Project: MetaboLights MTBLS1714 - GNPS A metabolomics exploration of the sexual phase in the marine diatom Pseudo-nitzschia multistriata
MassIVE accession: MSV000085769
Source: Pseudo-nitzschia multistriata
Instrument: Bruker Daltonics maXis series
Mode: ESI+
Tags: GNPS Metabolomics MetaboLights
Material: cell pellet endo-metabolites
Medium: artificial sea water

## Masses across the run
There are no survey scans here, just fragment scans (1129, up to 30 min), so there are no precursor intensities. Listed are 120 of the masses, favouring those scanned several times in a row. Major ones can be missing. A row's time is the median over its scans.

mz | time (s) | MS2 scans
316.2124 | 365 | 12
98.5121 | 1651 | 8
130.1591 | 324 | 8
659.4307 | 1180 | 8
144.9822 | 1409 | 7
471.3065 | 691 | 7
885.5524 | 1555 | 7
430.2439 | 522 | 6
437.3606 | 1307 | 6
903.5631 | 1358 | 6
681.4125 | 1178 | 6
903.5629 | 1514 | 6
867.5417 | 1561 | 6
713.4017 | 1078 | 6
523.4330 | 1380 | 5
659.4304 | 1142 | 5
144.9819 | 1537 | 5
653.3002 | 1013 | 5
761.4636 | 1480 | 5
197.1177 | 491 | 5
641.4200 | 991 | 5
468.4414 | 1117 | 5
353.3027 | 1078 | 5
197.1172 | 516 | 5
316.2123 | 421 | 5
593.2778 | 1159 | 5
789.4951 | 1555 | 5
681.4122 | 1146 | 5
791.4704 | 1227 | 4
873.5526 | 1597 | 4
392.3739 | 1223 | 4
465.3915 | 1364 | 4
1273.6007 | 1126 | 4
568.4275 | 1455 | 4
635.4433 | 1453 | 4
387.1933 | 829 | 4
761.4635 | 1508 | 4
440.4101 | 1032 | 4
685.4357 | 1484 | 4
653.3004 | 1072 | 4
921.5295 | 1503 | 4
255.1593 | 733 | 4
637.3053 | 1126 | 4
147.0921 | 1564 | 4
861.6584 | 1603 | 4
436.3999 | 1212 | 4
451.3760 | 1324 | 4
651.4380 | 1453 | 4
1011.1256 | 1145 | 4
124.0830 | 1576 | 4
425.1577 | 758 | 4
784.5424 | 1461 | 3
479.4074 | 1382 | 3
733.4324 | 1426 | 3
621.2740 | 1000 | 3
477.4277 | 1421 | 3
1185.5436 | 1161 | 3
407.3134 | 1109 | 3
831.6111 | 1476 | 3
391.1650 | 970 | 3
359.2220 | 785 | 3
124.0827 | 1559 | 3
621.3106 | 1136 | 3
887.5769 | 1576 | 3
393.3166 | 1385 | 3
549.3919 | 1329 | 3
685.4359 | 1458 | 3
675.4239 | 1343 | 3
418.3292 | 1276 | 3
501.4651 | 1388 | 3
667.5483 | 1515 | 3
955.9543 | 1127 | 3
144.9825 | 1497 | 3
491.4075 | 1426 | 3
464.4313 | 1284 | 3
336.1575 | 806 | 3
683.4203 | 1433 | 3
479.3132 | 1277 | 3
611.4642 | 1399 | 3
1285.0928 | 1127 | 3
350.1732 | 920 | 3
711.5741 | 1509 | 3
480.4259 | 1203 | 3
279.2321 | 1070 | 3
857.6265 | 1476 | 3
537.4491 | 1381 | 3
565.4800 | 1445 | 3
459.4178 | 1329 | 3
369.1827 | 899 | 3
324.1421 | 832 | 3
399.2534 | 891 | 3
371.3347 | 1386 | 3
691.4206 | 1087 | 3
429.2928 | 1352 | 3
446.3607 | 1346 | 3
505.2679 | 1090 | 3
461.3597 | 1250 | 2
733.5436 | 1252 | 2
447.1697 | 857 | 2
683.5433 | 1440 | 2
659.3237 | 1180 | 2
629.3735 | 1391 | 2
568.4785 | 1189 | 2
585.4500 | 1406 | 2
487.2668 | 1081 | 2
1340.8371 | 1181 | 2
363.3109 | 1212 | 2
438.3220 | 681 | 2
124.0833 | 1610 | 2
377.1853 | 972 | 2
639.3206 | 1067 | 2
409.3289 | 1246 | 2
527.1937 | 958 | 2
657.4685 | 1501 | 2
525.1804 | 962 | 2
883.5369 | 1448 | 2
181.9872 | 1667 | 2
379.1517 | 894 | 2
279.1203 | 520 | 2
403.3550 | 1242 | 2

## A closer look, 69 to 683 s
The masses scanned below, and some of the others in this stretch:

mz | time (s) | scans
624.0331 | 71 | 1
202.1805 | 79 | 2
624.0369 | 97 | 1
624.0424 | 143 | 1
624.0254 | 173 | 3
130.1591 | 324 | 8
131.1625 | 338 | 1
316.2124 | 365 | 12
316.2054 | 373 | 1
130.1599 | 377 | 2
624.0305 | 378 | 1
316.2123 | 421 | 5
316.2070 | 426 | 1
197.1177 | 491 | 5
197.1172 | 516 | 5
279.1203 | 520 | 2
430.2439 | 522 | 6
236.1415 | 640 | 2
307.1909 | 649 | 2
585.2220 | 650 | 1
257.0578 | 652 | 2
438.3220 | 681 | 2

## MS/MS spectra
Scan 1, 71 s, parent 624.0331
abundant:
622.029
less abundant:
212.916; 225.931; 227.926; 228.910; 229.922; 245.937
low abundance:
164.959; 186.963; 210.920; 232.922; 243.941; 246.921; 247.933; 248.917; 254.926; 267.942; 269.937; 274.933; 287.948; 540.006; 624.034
Likely inorganic or metal-containing ion. Estimated probability 0.80.

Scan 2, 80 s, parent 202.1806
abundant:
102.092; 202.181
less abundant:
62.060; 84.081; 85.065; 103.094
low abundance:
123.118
Putatively 4-Hydroxy-1-(2-hydroxyethyl)-2,2,6,6-tetramethylpiperidine (C11H23NO2, [M+H]+): CC1(C)CC(O)CC(C)(C)N1CCO.
Peak formulas, by exact mass: 202.181 = C11H24NO2+ precursor | 123.118 = C9H15+ | 102.092 = C5H12NO+ | 85.065 = C5H9O+ | 84.081 = C5H10N+ tetrahydropyridinium (piperidine type) | 62.060 = C2H8NO+

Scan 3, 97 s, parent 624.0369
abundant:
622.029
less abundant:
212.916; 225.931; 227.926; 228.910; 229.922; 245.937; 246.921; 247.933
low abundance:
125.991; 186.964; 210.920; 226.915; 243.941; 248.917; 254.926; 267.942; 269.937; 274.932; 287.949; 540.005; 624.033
Likely inorganic or metal-containing ion. Estimated probability 0.80.

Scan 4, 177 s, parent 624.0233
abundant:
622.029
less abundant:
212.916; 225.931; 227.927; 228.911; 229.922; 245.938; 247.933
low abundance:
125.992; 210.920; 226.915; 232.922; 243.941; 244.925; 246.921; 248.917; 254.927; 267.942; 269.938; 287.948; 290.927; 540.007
Likely inorganic or metal-containing ion. Estimated probability 0.80.

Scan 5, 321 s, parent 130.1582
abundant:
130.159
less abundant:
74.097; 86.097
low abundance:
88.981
Composition C8H20N+; not identified further. Estimated probability 0.92.
Peak formulas, by exact mass: 130.159 = C8H20N+ precursor | 86.097 = C5H12N+ (loss of C3H8) | 74.097 = C4H12N+ (loss of C4H8)

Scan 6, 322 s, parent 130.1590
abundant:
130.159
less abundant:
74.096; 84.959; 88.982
Composition C8H20N+; not identified further. Estimated probability 1.00. Class: Organonitrogen compounds.
Peak formulas, by exact mass: 130.159 = C8H20N+ precursor | 74.096 = C4H12N+ (loss of C4H8)

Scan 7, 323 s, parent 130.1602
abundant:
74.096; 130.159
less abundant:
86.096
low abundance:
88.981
Composition C8H20N+; not identified further. Estimated probability 0.92. Class: Organonitrogen compounds.
Peak formulas, by exact mass: 130.159 = C8H20N+ precursor | 86.096 = C5H12N+ (loss of C3H8) | 74.096 = C4H12N+ (loss of C4H8)

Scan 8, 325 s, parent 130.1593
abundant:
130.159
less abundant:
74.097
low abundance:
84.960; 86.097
Composition C8H20N+; not identified further. Estimated probability 1.00. Class: Organonitrogen compounds.
Peak formulas, by exact mass: 130.159 = C8H20N+ precursor | 86.097 = C5H12N+ (loss of C3H8) | 74.097 = C4H12N+ (loss of C4H8)

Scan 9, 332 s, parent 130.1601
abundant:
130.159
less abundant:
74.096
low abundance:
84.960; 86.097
Composition C8H20N+; not identified further. Estimated probability 0.92.
Peak formulas, by exact mass: 130.159 = C8H20N+ precursor | 86.097 = C5H12N+ (loss of C3H8) | 74.096 = C4H12N+ (loss of C4H8)

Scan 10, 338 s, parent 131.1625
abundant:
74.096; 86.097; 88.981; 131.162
Best ion formula, uncertain: C8H20N+. The selected precursor is its M+1 isotope peak. Estimated probability 0.89.

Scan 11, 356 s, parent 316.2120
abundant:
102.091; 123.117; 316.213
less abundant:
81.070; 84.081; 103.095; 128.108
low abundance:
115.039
Likely formula C16H29NO5 ([M+H]+, ion C16H30NO5+). Estimated probability 0.92. Class: Fatty Acyls.
Candidates for C16H29NO5 [M+H]+, with the chance of each: 9% COC(=O)CCC(=O)OCCN1C(C)(C)CC(O)CC1(C)C | 3% CC1(C)CC(OC(=O)CCCC(=O)O)CC(C)(C)N1CCO (in silico) | 3% COC(=O)CCC(=O)OC1CC(C)(C)N(CCO)C(C)(C)C1 (in silico) | 85% none of these
Peak formulas, by exact mass: 316.213 = C16H30NO5+ precursor | 128.108 = C7H14NO+ | 123.117 = C9H15+ | 115.039 = C5H7O3+ | 102.091 = C5H12NO+ | 84.081 = C5H10N+ | 81.070 = C6H9+

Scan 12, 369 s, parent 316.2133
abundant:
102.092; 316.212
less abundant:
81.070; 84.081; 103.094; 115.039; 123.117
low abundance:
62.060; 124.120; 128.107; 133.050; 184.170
Likely formula C16H29NO5 ([M+H]+, ion C16H30NO5+). Estimated probability 0.92. Class: Fatty Acyls.
Candidates for C16H29NO5 [M+H]+, with the chance of each: 9% COC(=O)CCC(=O)OCCN1C(C)(C)CC(O)CC1(C)C | 3% CC1(C)CC(OC(=O)CCCC(=O)O)CC(C)(C)N1CCO (in silico) | 3% COC(=O)CCC(=O)OC1CC(C)(C)N(CCO)C(C)(C)C1 (in silico) | 85% none of these
Peak formulas, by exact mass: 316.212 = C16H30NO5+ precursor | 123.117 = C9H15+ | 115.039 = C5H7O3+ | 102.092 = C5H12NO+ | 84.081 = C5H10N+ | 81.070 = C6H9+

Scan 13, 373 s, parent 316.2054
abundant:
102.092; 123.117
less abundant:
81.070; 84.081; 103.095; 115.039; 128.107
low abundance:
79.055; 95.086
Fragments with one fitting formula: 128.107 C7H14NO+, 123.117 C9H15+, 115.039 C5H7O3+, 102.092 C5H12NO+, 84.081 C5H10N+, 81.070 C6H9+. Possible markers: 84.081 (lysine or pipecolate immonium). Ranked ion formulas (unconfirmed): C15H30N3O2S+, score 0.27. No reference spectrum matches.

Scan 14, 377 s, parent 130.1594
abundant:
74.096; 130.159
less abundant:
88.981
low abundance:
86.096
Composition C8H20N+; not identified further. Estimated probability 0.92. Class: Organonitrogen compounds.
Peak formulas, by exact mass: 130.159 = C8H20N+ precursor | 86.096 = C5H12N+ (loss of C3H8) | 74.096 = C4H12N+ (loss of C4H8)

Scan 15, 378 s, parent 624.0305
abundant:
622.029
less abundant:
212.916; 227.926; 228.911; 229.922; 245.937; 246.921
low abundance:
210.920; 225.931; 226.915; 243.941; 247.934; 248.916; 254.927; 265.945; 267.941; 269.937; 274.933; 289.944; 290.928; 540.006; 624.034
Likely inorganic or metal-containing ion. Estimated probability 0.80.

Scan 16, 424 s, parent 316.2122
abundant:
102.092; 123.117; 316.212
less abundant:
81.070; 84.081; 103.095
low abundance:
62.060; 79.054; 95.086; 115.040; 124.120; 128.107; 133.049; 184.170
Likely formula C16H29NO5 ([M+H]+, ion C16H30NO5+). Estimated probability 0.92. Class: Fatty Acyls.
Candidates for C16H29NO5 [M+H]+, with the chance of each: 6% COC(=O)CCC(=O)OCCN1C(C)(C)CC(O)CC1(C)C | 3% CC1(C)CC(OC(=O)CCCC(=O)O)CC(C)(C)N1CCO (in silico) | 3% COC(=O)CCC(=O)OC1CC(C)(C)N(CCO)C(C)(C)C1 (in silico) | 88% none of these
Peak formulas, by exact mass: 316.212 = C16H30NO5+ precursor | 128.107 = C7H14NO+ | 123.117 = C9H15+ | 102.092 = C5H12NO+ | 84.081 = C5H10N+ | 81.070 = C6H9+

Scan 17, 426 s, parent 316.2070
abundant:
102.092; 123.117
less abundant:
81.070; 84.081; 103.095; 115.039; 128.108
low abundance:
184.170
Fragments with one fitting formula: 128.108 C7H14NO+, 123.117 C9H15+, 115.039 C5H7O3+, 102.092 C5H12NO+, 84.081 C5H10N+, 81.070 C6H9+. No formula scored well. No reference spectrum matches.

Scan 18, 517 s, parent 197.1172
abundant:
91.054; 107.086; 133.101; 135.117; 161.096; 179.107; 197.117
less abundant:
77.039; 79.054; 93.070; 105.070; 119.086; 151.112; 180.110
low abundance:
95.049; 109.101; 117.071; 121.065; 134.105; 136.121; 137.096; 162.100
[M+H]+, C11H16O3, CC1(C)CC(O)CC2(C)OC(=O)C=C12, Loliolide [level 2]. Compound class: Benzofurans.
Peak formulas, by exact mass: 197.117 = C11H17O3+ precursor | 179.107 = C11H15O2+ (loss of H2O) | 161.096 = C11H13O+ (loss of 2 H2O) | 151.112 = C10H15O+ (loss of CH2O2) | 137.096 = C9H13O+ (loss of C2H4O2) | 135.117 = C10H15+ (loss of CH2O3) | 133.101 = C10H13+ (loss of CH2O2 + H2O) | 121.065 = C8H9O+ (loss of C3H8O2) | 119.086 = C9H11+ (loss of C2H6O3) | 109.101 = C8H13+ (loss of C3H4O3) | 107.086 = C8H11+ (loss of C3H6O3) | 105.070 = C8H9+ (loss of C3H8O3) | 95.049 = C6H7O+ | 93.070 = C7H9+ | 91.054 = C7H7+ | 79.054 = C6H7+

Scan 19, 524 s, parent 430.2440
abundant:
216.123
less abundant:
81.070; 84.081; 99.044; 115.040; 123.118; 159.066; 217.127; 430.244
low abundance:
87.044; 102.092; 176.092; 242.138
Composition C21H36NO8+; not identified further. Estimated probability 0.99. Class: Carboxylic acids and derivatives.
Peak formulas, by exact mass: 430.244 = C21H36NO8+ precursor | 242.138 = C12H20NO4+ | 216.123 = C10H18NO4+ | 176.092 = C7H14NO4+ | 159.066 = C7H11O4+ | 123.118 = C9H15+ | 115.040 = C5H7O3+ | 99.044 = C5H7O2+ | 84.081 = C5H10N+ | 81.070 = C6H9+

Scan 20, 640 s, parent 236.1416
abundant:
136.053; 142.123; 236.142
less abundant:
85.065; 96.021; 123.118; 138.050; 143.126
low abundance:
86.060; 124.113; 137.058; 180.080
Fragments with one fitting formula: 142.123 C8H16NO+, 123.118 C9H15+, 85.065 C5H9O+. No formula scored well. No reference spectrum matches.

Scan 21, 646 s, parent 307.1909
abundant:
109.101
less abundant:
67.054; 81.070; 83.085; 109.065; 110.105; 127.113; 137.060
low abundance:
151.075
Likely formula C18H26O4 ([M+H]+, ion C18H27O4+). Estimated probability 0.70.
Peak formulas, by exact mass: 151.075 = C9H11O2+ | 137.060 = C8H9O2+ | 127.113 = C8H15O+ | 109.101 = C8H13+ | 109.065 = C7H9O+ | 83.085 = C6H11+ | 81.070 = C6H9+ | 67.054 = C5H7+

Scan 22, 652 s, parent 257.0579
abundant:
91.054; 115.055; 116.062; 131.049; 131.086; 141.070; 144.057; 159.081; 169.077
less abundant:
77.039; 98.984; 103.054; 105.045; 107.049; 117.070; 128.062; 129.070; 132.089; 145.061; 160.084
Best ion formula, uncertain: C11H14O5P+. Estimated probability 0.61.
Peak formulas, by exact mass: 159.081 = C11H11O+ (loss of H3PO4) | 144.057 = C10H8O+• | 141.070 = C11H9+ | 131.086 = C10H11+ | 131.049 = C9H7O+ | 129.070 = C10H9+ | 117.070 = C9H9+ | 116.062 = C9H8+• | 115.055 = C9H7+ | 107.049 = C7H7O+ | 103.054 = C8H7+ | 98.984 = H4O4P+ | 91.054 = C7H7+ | 77.039 = C6H5+

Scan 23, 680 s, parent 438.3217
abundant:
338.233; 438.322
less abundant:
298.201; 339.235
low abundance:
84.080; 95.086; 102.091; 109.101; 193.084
Ranked ion formulas (unconfirmed): C25H44NO5+, score 0.89. Under C25H44NO5+: assigned product ions: 338.233 C19H32NO4+, 298.201 C16H28NO4+, 109.101 C8H13+, 102.091 C5H12NO+, 95.086 C7H11+, 84.080 C5H10N+. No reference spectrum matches.

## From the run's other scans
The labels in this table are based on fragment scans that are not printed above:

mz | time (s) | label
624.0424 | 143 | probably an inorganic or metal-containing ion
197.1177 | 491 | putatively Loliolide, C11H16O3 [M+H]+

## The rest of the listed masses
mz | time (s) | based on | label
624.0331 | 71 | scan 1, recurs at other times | probably an inorganic or metal-containing ion (perhaps background, or a peak's tail)
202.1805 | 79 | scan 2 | putatively 4-Hydroxy-1-(2-hydroxyethyl)-2,2,6,6-tetramethylpiperidine, C11H23NO2 [M+H]+, usually a lab contaminant
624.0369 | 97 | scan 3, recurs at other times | probably an inorganic or metal-containing ion (perhaps background, or a peak's tail)
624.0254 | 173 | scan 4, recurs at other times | probably an inorganic or metal-containing ion (perhaps background, or a peak's tail)
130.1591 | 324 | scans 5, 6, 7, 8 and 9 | C8H20N+
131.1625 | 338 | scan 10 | perhaps an isotope peak of C8H20N+
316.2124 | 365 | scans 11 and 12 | probably C16H29NO5 [M+H]+
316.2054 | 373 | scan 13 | unknown
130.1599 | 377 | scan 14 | C8H20N+
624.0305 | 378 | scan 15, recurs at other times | probably an inorganic or metal-containing ion (perhaps background, or a peak's tail)
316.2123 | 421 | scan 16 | probably C16H29NO5 [M+H]+
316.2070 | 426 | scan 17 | unknown
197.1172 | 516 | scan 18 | putatively Loliolide, C11H16O3 [M+H]+
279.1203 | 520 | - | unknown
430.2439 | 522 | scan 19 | C21H36NO8+
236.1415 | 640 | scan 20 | unknown
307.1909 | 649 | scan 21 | probably C18H26O4 [M+H]+
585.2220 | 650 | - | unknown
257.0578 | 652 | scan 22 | tentatively C11H14O5P+
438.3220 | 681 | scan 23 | unknown